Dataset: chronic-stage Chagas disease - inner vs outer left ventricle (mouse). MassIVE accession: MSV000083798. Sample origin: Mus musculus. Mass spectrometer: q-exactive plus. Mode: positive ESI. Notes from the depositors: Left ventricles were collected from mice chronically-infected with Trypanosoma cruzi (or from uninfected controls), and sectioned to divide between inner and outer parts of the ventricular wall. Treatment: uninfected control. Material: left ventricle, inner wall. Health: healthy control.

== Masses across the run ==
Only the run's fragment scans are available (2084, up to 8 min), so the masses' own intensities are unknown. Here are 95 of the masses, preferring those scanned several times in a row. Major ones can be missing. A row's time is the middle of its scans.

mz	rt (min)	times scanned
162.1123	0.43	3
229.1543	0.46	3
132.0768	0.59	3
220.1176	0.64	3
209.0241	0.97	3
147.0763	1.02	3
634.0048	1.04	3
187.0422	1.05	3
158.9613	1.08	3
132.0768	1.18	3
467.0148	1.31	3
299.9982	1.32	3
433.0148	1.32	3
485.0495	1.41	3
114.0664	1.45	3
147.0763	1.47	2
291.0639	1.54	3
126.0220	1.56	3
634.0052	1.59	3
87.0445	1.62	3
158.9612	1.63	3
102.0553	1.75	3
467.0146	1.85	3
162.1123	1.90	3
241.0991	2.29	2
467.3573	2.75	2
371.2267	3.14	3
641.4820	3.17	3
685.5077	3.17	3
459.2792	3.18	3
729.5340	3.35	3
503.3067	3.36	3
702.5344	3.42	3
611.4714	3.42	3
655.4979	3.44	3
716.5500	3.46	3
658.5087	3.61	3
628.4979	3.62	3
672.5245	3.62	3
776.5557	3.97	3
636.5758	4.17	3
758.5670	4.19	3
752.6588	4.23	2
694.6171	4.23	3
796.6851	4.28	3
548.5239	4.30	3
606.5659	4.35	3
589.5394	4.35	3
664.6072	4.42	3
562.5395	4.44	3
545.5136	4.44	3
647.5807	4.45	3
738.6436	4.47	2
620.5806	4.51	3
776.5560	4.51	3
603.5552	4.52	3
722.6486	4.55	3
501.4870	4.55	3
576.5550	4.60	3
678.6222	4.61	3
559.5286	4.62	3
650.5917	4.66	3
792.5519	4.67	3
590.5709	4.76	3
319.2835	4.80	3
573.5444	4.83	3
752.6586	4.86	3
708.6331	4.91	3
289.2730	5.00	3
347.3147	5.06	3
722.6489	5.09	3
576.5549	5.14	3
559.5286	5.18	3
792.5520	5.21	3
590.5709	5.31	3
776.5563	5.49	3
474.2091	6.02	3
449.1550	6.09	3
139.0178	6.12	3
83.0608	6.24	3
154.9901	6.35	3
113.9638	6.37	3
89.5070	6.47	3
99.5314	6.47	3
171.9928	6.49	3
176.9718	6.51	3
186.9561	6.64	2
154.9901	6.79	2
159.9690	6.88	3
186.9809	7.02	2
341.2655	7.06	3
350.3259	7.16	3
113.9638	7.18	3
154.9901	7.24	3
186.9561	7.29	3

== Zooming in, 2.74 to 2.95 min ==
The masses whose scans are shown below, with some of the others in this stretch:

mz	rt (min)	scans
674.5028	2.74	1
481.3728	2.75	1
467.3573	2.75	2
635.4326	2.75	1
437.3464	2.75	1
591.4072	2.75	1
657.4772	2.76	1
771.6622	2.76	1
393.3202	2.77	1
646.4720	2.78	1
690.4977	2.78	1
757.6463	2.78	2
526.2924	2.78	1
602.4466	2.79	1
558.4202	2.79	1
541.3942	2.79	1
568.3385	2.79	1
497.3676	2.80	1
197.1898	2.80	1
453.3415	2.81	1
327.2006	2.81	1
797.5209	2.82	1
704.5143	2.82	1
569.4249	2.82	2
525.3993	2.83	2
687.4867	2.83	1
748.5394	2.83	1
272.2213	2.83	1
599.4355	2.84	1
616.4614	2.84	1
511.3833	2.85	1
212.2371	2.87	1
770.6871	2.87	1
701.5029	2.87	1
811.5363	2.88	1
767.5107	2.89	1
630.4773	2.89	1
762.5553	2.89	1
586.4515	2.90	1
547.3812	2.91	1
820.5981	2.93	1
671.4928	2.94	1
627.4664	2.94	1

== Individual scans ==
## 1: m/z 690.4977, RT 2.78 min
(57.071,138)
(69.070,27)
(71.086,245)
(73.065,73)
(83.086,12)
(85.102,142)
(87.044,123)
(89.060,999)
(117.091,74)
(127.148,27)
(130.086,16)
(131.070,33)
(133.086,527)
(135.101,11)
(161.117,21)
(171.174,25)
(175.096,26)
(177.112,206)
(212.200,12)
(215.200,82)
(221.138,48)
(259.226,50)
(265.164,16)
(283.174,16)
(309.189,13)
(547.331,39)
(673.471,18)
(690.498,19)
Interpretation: [M+NH4]+ of C33H68O13; best candidate, uncertain: CCCCCCCCCOCCOCCOCCOCCOCCOCCOCCOCCOCCOCCOCCOCCO. Likely class: Organooxygen compounds.
Chance of each structure for C33H68O13 [M+NH4]+:
  0.53 CCCCCCCCCOCCOCCOCCOCCOCCOCCOCCOCCOCCOCCOCCOCCO
  0.47 other
Peak formulas, by exact mass:
  57.071: C4H9+
  71.086: C5H11+
  73.065: C4H9O+
  85.102: C6H13+
  87.044: C4H7O2+
  89.060: C4H9O2+
  117.091: C6H13O2+
  215.200: C13H27O2+
  221.138: C10H21O5+
  259.226: C15H31O3+
  690.498: precursor

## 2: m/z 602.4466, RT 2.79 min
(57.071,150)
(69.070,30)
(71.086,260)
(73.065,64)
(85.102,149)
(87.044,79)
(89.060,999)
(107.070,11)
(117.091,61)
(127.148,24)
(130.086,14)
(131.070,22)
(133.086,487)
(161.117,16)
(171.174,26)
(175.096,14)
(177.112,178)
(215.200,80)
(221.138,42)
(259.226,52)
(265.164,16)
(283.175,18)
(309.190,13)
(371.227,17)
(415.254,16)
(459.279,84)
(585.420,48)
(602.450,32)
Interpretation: [M+NH4]+ of C29H60O11; best candidate, uncertain: CCCCCCCCCOCCOCCOCCOCCOCCOCCOCCOCCOCCOCCO. Likely class: Organooxygen compounds.
Chance of each structure for C29H60O11 [M+NH4]+:
  0.60 CCCCCCCCCOCCOCCOCCOCCOCCOCCOCCOCCOCCOCCO
  0.40 other
Peak formulas, by exact mass:
  57.071: C4H9+
  71.086: C5H11+
  73.065: C4H9O+
  85.102: C6H13+
  87.044: C4H7O2+
  89.060: C4H9O2+
  117.091: C6H13O2+
  215.200: C13H27O2+
  221.138: C10H21O5+
  259.226: C15H31O3+
  585.420: C29H61O11+ (loss of NH3)
  602.450: precursor

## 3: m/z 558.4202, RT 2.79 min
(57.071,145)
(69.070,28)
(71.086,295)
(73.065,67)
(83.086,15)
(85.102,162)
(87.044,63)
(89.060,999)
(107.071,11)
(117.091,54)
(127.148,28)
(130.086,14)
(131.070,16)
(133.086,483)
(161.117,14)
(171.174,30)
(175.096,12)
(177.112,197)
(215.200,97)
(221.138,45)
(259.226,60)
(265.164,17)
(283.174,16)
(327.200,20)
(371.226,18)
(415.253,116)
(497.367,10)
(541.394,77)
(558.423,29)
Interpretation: [M+NH4]+ of C27H56O10; best candidate, uncertain: CCCCCCCCCOCCOCCOCCOCCOCCOCCOCCOCCOCCO. Likely class: Organooxygen compounds.
Chance of each structure for C27H56O10 [M+NH4]+:
  0.53 CCCCCCCCCOCCOCCOCCOCCOCCOCCOCCOCCOCCO
  0.47 other
Peak formulas, by exact mass:
  57.071: C4H9+
  71.086: C5H11+
  73.065: C4H9O+
  85.102: C6H13+
  87.044: C4H7O2+
  89.060: C4H9O2+
  117.091: C6H13O2+
  215.200: C13H27O2+
  221.138: C10H21O5+
  259.226: C15H31O3+
  415.253: C18H39O10+
  541.394: C27H57O10+ (loss of NH3)
  558.423: precursor

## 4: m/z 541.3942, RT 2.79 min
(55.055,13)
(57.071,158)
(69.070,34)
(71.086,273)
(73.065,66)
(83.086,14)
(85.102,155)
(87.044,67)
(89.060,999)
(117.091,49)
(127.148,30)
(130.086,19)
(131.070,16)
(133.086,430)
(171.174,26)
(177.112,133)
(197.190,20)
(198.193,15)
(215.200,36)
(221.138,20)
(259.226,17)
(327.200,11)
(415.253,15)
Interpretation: Elutes with scan 3, and together they fit one molecule, C27H56O10, as [M+NH4]+ there and [M+H]+ here. [M+H]+ of C27H56O10; a weak lead is CCCCCCCCCOCCOCCOCCOCCOCCOCCOCCOCCOCCO or something close to it.
Chance of each structure for C27H56O10 [M+H]+:
  0.41 CCCCCCCCCOCCOCCOCCOCCOCCOCCOCCOCCOCCO
  0.59 other
Peak formulas, by exact mass:
  57.071: C4H9+
  71.086: C5H11+
  73.065: C4H9O+
  85.102: C6H13+
  87.044: C4H7O2+
  89.060: C4H9O2+
  117.091: C6H13O2+

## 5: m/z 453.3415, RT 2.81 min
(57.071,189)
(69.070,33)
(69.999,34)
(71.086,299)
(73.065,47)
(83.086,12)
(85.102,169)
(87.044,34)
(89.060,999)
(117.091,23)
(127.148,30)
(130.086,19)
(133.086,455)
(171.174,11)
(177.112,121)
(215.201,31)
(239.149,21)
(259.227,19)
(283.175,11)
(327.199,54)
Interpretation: [M+H]+ of C23H48O8; best candidate, uncertain: CCCCCCCCCOCCOCCOCCOCCOCCOCCOCCO.
Chance of each structure for C23H48O8 [M+H]+:
  0.55 CCCCCCCCCOCCOCCOCCOCCOCCOCCOCCO
  0.03 CC(C)CCCCCCOCCOCCOCCOCCOCCOCCOCCO (in silico)
  0.42 other
Peak formulas, by exact mass:
  57.071: C4H9+
  71.086: C5H11+
  73.065: C4H9O+
  85.102: C6H13+
  89.060: C4H9O2+

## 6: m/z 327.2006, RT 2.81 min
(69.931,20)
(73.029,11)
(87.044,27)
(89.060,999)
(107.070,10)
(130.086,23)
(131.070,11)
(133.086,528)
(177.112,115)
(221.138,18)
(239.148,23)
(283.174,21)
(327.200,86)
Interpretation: heptaethylene glycol, OCCOCCOCCOCCOCCOCCOCCO; C14H30O8, [M+H]+. No standard was run.
Chance of each structure for C14H30O8 [M+H]+:
  0.99 heptaethylene glycol, OCCOCCOCCOCCOCCOCCOCCO
  0.01 other
Peak formulas, by exact mass:
  89.060: C4H9O2+ from *CCOCCO
  327.200: precursor

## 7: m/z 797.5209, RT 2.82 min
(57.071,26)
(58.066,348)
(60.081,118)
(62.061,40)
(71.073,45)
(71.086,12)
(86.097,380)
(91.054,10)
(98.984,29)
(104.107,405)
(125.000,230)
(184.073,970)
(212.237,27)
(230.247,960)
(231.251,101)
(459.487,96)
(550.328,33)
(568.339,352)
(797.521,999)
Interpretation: By mass alone: 104.107 C5H14NO+, 86.097 C5H12N+, 60.081 C3H10N+, 58.066 C3H8N+. No confident formula. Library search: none.

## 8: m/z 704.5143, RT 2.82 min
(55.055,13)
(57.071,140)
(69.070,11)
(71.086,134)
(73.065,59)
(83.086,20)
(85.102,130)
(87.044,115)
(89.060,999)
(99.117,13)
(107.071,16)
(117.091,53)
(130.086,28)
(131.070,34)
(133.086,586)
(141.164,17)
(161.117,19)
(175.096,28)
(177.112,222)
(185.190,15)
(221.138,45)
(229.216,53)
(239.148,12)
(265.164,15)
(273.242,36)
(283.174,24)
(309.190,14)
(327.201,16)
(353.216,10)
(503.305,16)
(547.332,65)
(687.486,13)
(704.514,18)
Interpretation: [M+NH4]+ of C34H70O13; a weak lead is CCCCCCCCCCOCCOCCOCCOCCOCCOCCOCCOCCOCCOCCOCCOCCO or something close to it.
Peak formulas, by exact mass:
  57.071: C4H9+
  71.086: C5H11+
  73.065: C4H9O+
  85.102: C6H13+
  87.044: C4H7O2+
  89.060: C4H9O2+
  117.091: C6H13O2+
  221.138: C10H21O5+
  229.216: C14H29O2+
  547.332: C24H51O13+
  704.514: precursor

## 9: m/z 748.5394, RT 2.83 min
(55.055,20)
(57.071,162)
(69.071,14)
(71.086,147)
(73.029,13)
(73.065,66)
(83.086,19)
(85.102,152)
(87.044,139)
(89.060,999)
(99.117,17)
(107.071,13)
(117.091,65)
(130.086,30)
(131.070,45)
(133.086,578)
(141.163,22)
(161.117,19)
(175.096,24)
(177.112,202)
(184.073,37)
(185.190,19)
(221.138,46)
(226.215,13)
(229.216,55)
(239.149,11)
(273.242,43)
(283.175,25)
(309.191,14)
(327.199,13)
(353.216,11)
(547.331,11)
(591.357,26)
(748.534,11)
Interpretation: [M+NH4]+ of C36H74O14; a weak lead is CCCCCCCCCCOCCOCCOCCOCCOCCOCCOCCOCCOCCOCCOCCOCCOCCO or something close to it. Likely class: Organooxygen compounds.
Peak formulas, by exact mass:
  57.071: C4H9+
  71.086: C5H11+
  73.065: C4H9O+
  85.102: C6H13+
  87.044: C4H7O2+
  89.060: C4H9O2+
  117.091: C6H13O2+
  131.070: C6H11O3+
  221.138: C10H21O5+
  229.216: C14H29O2+
  273.242: C16H33O3+
  748.534: precursor

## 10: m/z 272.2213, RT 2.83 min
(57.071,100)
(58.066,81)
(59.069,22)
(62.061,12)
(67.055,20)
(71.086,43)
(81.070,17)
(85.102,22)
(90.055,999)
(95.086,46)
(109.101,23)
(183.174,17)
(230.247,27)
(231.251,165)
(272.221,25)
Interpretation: Likely formula C15H29NO3 ([M+H]+, ion C15H30NO3+).
Peak formulas, by exact mass:
  57.071: C4H9+
  58.066: C3H8N+
  71.086: C5H11+
  90.055: C3H8NO2+
  95.086: C7H11+
  272.221: precursor

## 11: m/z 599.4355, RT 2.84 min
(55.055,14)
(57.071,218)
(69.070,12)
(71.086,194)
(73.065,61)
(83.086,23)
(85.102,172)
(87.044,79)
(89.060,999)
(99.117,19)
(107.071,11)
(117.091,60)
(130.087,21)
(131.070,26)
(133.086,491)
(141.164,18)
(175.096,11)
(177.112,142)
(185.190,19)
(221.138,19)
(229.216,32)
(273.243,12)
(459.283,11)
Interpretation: [M+H]+ of C30H62O11; a weak lead is CCCCCCCCCCOCCOCCOCCOCCOCCOCCOCCOCCOCCOCCO or something close to it.
Peak formulas, by exact mass:
  57.071: C4H9+
  71.086: C5H11+
  73.065: C4H9O+
  85.102: C6H13+
  87.044: C4H7O2+
  89.060: C4H9O2+
  117.091: C6H13O2+

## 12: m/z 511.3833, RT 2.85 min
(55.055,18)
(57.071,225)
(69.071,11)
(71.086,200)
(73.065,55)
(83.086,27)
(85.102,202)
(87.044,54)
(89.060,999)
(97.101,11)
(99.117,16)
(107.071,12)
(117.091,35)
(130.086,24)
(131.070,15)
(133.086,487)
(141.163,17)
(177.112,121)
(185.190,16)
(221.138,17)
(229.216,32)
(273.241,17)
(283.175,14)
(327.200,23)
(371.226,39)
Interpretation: [M+H]+ of C26H54O9; a weak lead is CCCCCCCCCCOCCOCCOCCOCCOCCOCCOCCOCCO or something close to it. Likely class: Organooxygen compounds.
Peak formulas, by exact mass:
  57.071: C4H9+
  71.086: C5H11+
  73.065: C4H9O+
  85.102: C6H13+
  87.044: C4H7O2+
  89.060: C4H9O2+

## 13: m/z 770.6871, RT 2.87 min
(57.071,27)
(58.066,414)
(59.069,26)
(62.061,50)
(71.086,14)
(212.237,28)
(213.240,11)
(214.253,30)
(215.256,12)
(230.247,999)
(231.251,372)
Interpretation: Likely formula C46H92NO7 ([M]+, ion C46H92NO7+).
Peak formulas, by exact mass:
  58.066: C3H8N+
  62.061: C2H8NO+
  230.247: C14H32NO+

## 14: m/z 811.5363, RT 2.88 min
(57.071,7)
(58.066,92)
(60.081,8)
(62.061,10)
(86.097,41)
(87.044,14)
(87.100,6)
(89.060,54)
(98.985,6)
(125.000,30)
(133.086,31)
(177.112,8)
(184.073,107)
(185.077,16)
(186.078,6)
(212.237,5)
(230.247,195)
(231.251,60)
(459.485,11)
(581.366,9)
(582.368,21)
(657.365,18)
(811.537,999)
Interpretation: By mass alone: 89.060 C4H9O2+, 87.044 C4H7O2+, 86.097 C5H12N+, 62.061 C2H8NO+, 58.066 C3H8N+. No confident formula. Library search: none.

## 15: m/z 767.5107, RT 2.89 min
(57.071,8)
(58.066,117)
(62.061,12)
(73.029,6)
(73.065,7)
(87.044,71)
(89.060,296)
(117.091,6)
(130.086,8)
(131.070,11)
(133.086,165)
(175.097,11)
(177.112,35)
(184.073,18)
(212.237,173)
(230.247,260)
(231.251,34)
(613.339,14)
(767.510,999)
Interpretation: Ion formula probably C37H76NaO14+. This ion alone may not settle the call.

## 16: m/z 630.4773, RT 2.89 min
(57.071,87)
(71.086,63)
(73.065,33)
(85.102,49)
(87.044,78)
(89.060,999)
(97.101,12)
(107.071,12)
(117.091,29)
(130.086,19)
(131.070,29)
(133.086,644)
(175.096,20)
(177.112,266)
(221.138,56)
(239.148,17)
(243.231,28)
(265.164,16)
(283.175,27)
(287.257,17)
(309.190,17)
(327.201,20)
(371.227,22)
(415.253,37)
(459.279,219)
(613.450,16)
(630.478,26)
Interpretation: [M+NH4]+ of C31H64O11; a weak lead is CCCCCCCCCCCOCCOCCOCCOCCOCCOCCOCCOCCOCCOCCO or something close to it.
Peak formulas, by exact mass:
  57.071: C4H9+
  71.086: C5H11+
  85.102: C6H13+
  87.044: C4H7O2+
  89.060: C4H9O2+
  221.138: C10H21O5+
  459.279: C20H43O11+
  630.478: precursor

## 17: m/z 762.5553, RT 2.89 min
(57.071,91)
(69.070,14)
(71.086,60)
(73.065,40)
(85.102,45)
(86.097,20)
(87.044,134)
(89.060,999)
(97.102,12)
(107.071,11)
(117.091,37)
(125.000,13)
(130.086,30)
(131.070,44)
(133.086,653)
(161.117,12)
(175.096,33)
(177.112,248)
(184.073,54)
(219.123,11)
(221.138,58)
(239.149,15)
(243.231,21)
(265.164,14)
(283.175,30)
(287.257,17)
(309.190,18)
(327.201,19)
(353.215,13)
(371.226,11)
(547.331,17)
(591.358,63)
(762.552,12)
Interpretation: Ion formula probably C37H80NO14+.
Chance of each structure for C37H76O14 [M+NH4]+:
  0.49 CCCCCCCCCCCOCCOCCOCCOCCOCCOCCOCCOCCOCCOCCOCCOCCOCCO
  0.51 other
Peak formulas, by exact mass:
  57.071: C4H9+
  71.086: C5H11+
  73.065: C4H9O+
  85.102: C6H13+
  87.044: C4H7O2+
  89.060: C4H9O2+
  131.070: C6H11O3+
  221.138: C10H21O5+
  591.358: C26H55O14+
  762.552: precursor

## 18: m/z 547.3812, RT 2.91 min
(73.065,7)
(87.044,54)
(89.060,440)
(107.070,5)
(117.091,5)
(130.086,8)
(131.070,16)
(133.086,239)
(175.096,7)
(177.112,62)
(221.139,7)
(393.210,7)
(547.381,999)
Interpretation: Likely formula C27H56O9 ([M+Na]+, ion C27H56NaO9+). Likely class: Organooxygen compounds. This ion alone may not settle the call.
Peak formulas, by exact mass:
  87.044: C4H7O2+
  89.060: C4H9O2+
  547.381: precursor

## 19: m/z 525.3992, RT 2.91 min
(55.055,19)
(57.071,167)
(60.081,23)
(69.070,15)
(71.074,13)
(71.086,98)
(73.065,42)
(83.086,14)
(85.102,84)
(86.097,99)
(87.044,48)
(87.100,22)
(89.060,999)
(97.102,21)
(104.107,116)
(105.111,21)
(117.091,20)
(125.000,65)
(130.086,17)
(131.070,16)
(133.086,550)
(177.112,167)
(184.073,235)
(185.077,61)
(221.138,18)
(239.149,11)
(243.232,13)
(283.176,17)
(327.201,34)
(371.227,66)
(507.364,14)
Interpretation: Appears at about the same time as scan 18, and the two masses fit one molecule, C27H56O9, as [M+Na]+ there and [M+H]+ here. The ion is then C27H57O9+.
Chance of each structure for C27H56O9 [M+H]+:
  0.44 CCCCCCCCCCCOCCOCCOCCOCCOCCOCCOCCOCCO
  0.56 other
Peak formulas, by exact mass:
  57.071: C4H9+
  71.086: C5H11+
  73.065: C4H9O+
  85.102: C6H13+
  87.044: C4H7O2+
  89.060: C4H9O2+
  371.227: C16H35O9+

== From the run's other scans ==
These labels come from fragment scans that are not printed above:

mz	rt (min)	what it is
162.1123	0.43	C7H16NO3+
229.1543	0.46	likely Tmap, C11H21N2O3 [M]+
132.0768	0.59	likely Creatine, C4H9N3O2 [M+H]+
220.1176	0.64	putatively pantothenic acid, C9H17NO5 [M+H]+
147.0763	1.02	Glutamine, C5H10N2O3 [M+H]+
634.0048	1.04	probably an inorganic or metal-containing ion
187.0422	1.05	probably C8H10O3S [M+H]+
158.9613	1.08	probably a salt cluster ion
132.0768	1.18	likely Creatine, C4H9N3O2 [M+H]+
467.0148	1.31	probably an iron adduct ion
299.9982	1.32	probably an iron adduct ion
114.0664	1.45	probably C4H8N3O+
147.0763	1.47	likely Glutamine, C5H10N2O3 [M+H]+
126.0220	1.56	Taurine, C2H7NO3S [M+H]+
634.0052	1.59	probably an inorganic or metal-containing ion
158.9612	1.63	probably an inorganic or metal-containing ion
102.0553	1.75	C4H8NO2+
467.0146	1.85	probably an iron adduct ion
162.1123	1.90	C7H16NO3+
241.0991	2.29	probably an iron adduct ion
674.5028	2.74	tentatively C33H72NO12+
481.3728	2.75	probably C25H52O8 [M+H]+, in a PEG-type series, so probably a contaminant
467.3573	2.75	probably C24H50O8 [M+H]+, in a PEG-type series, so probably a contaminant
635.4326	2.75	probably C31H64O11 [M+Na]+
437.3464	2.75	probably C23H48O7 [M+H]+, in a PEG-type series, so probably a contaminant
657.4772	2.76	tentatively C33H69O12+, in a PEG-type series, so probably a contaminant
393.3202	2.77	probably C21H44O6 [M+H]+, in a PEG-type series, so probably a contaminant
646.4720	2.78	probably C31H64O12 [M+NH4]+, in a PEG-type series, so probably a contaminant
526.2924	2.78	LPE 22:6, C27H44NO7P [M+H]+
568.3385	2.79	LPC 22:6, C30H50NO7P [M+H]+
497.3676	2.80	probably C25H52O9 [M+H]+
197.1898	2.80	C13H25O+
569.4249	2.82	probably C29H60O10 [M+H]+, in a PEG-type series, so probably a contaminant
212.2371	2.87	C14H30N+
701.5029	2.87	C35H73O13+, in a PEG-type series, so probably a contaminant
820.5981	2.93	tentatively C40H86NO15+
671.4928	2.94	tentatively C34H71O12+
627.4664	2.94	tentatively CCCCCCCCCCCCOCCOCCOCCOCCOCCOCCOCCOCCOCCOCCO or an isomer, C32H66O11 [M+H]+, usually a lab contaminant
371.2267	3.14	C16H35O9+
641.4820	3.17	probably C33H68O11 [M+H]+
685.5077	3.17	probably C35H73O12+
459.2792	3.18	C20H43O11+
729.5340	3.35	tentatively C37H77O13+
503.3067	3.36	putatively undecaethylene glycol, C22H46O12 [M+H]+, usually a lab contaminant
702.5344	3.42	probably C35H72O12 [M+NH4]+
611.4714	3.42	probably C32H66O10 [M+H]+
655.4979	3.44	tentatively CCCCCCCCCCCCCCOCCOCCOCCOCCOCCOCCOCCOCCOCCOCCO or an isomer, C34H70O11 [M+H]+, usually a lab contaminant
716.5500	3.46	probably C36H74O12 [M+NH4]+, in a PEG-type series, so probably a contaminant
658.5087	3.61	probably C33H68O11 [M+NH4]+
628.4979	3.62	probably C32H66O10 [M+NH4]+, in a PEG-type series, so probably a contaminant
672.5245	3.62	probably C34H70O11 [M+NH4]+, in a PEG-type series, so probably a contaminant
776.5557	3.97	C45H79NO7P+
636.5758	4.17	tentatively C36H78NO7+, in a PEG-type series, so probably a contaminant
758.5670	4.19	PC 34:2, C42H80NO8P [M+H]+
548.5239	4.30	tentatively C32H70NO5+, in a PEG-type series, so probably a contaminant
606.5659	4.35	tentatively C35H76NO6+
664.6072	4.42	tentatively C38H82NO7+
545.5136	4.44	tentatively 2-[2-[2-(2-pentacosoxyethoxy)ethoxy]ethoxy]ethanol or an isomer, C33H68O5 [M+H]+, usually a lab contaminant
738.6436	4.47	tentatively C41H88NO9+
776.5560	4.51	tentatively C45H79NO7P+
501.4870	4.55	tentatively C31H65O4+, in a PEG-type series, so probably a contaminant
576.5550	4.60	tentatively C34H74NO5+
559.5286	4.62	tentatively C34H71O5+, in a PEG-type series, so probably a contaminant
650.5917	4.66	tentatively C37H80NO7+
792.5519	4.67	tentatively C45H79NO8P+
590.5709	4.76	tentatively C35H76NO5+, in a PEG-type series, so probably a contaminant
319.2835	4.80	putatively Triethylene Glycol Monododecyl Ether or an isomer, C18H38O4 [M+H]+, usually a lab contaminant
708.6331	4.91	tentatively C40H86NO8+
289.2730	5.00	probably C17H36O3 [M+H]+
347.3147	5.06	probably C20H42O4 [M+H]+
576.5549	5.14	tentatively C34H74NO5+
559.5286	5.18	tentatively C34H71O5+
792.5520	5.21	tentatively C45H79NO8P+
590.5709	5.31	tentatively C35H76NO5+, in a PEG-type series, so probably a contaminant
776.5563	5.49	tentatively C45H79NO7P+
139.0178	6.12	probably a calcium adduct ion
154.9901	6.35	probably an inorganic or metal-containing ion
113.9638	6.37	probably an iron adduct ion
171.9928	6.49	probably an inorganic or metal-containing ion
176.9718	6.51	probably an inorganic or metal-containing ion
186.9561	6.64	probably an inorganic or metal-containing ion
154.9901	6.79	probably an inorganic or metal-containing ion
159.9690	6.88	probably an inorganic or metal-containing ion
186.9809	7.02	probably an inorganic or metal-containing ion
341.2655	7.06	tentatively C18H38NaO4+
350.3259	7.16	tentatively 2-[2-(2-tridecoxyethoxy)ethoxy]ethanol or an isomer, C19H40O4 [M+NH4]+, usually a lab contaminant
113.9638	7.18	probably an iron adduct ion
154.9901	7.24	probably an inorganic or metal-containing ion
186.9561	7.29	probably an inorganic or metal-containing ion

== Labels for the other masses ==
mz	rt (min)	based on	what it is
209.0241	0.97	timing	probably [M+Na]+ of the molecule that gives 187.0422 (C8H10O3S)
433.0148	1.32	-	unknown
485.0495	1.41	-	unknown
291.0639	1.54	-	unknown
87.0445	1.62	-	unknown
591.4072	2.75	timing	probably [M+Na]+ of the molecule that gives 569.4249 (C29H60O10), in a PEG-type series, so probably a contaminant
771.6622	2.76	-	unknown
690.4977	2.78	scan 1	tentatively CCCCCCCCCOCCOCCOCCOCCOCCOCCOCCOCCOCCOCCOCCOCCO, C33H68O13 [M+NH4]+, usually a lab contaminant
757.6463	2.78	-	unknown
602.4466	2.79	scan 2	tentatively CCCCCCCCCOCCOCCOCCOCCOCCOCCOCCOCCOCCOCCO, C29H60O11 [M+NH4]+, usually a lab contaminant
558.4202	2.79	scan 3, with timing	probably [M+NH4]+ of the molecule that gives 541.3942 (tentatively CCCCCCCCCOCCOCCOCCOCCOCCOCCOCCOCCOCCO or an isomer), usually a lab contaminant
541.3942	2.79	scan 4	tentatively CCCCCCCCCOCCOCCOCCOCCOCCOCCOCCOCCOCCO or an isomer, C27H56O10 [M+H]+, usually a lab contaminant
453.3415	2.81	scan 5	tentatively CCCCCCCCCOCCOCCOCCOCCOCCOCCOCCO, C23H48O8 [M+H]+, usually a lab contaminant
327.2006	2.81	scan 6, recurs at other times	heptaethylene glycol, C14H30O8 [M+H]+, usually a lab contaminant (perhaps background, or a peak's tail)
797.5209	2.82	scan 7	unknown
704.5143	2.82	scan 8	tentatively CCCCCCCCCCOCCOCCOCCOCCOCCOCCOCCOCCOCCOCCOCCOCCO or an isomer, C34H70O13 [M+NH4]+, usually a lab contaminant
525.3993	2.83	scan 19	probably C27H56O9 [M+H]+, in a PEG-type series, so probably a contaminant
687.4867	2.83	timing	probably [M+H]+ of the molecule that gives 704.5143 (C34H70O13), usually a lab contaminant
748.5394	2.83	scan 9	tentatively CCCCCCCCCCOCCOCCOCCOCCOCCOCCOCCOCCOCCOCCOCCOCCOCCO or an isomer, C36H74O14 [M+NH4]+, usually a lab contaminant
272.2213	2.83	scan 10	probably C15H29NO3 [M+H]+
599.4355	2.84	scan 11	tentatively CCCCCCCCCCOCCOCCOCCOCCOCCOCCOCCOCCOCCOCCO or an isomer, C30H62O11 [M+H]+, usually a lab contaminant
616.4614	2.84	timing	probably [M+NH4]+ of the molecule that gives 599.4355 (tentatively CCCCCCCCCCOCCOCCOCCOCCOCCOCCOCCOCCOCCOCCO or an isomer), usually a lab contaminant
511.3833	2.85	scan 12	tentatively CCCCCCCCCCOCCOCCOCCOCCOCCOCCOCCOCCO or an isomer, C26H54O9 [M+H]+, usually a lab contaminant
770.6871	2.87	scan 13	probably C46H92NO7 [M]+
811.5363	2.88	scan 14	unknown
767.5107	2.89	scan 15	tentatively C37H76NaO14+
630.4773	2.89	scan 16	tentatively CCCCCCCCCCCOCCOCCOCCOCCOCCOCCOCCOCCOCCOCCO or an isomer, C31H64O11 [M+NH4]+, usually a lab contaminant
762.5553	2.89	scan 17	tentatively C37H80NO14+
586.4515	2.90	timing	probably [M+NH4]+ of the molecule that gives 569.4249 (C29H60O10), in a PEG-type series, so probably a contaminant
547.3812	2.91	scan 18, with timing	probably [M+Na]+ of the molecule that gives 525.3993 (C27H56O9), in a PEG-type series, so probably a contaminant
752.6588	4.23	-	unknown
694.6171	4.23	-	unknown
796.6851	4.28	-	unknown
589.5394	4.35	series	likely an ethoxylated polymer, one of a series with steps of C2H4O
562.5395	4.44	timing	probably [M+NH4]+ of the molecule that gives 545.5136 (C33H68O5), usually a lab contaminant
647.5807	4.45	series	likely an ethoxylated polymer, one of a series with steps of C2H4O
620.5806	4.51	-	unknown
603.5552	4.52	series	likely an ethoxylated polymer, one of a series with steps of C2H4O
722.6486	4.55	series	likely an ethoxylated polymer, one of a series with steps of C2H4O
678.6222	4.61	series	likely an ethoxylated polymer, one of a series with steps of C2H4O
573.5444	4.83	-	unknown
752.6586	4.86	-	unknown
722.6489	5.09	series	likely an ethoxylated polymer, one of a series with steps of C2H4O
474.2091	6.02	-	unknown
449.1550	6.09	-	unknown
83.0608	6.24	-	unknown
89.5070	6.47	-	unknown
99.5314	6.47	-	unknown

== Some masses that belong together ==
- At 1.05 min, 2 masses probably come from one molecule, C8H10O3S: 187.0422 [M+H]+ and 209.0241 [M+Na]+.
- At 2.79 min, 2 masses probably come from one molecule, tentatively CCCCCCCCCOCCOCCOCCOCCOCCOCCOCCOCCOCCO or an isomer (C27H56O10), usually a lab contaminant: 541.3942 [M+H]+ and 558.4202 [M+NH4]+.
- At 2.82 min, 2 masses probably come from one molecule, tentatively CCCCCCCCCCOCCOCCOCCOCCOCCOCCOCCOCCOCCOCCOCCOCCO or an isomer (C34H70O13), usually a lab contaminant: 704.5143 [M+NH4]+ and 687.4867 [M+H]+.
- At 2.82 min, 3 masses probably come from one molecule, C29H60O10, in a PEG-type series, so probably a contaminant: 569.4249 [M+H]+, 591.4072 [M+Na]+ and 586.4515 [M+NH4]+.
- At 2.83 min, 2 masses probably come from one molecule, C27H56O9, in a PEG-type series, so probably a contaminant: 525.3993 [M+H]+ and 547.3812 [M+Na]+.
- At 2.84 min, 2 masses probably come from one molecule, tentatively CCCCCCCCCCOCCOCCOCCOCCOCCOCCOCCOCCOCCOCCO or an isomer (C30H62O11), usually a lab contaminant: 599.4355 [M+H]+ and 616.4614 [M+NH4]+.
- At 4.44 min, 2 masses probably come from one molecule, tentatively 2-[2-[2-(2-pentacosoxyethoxy)ethoxy]ethoxy]ethanol or an isomer (C33H68O5), usually a lab contaminant: 545.5136 [M+H]+ and 562.5395 [M+NH4]+.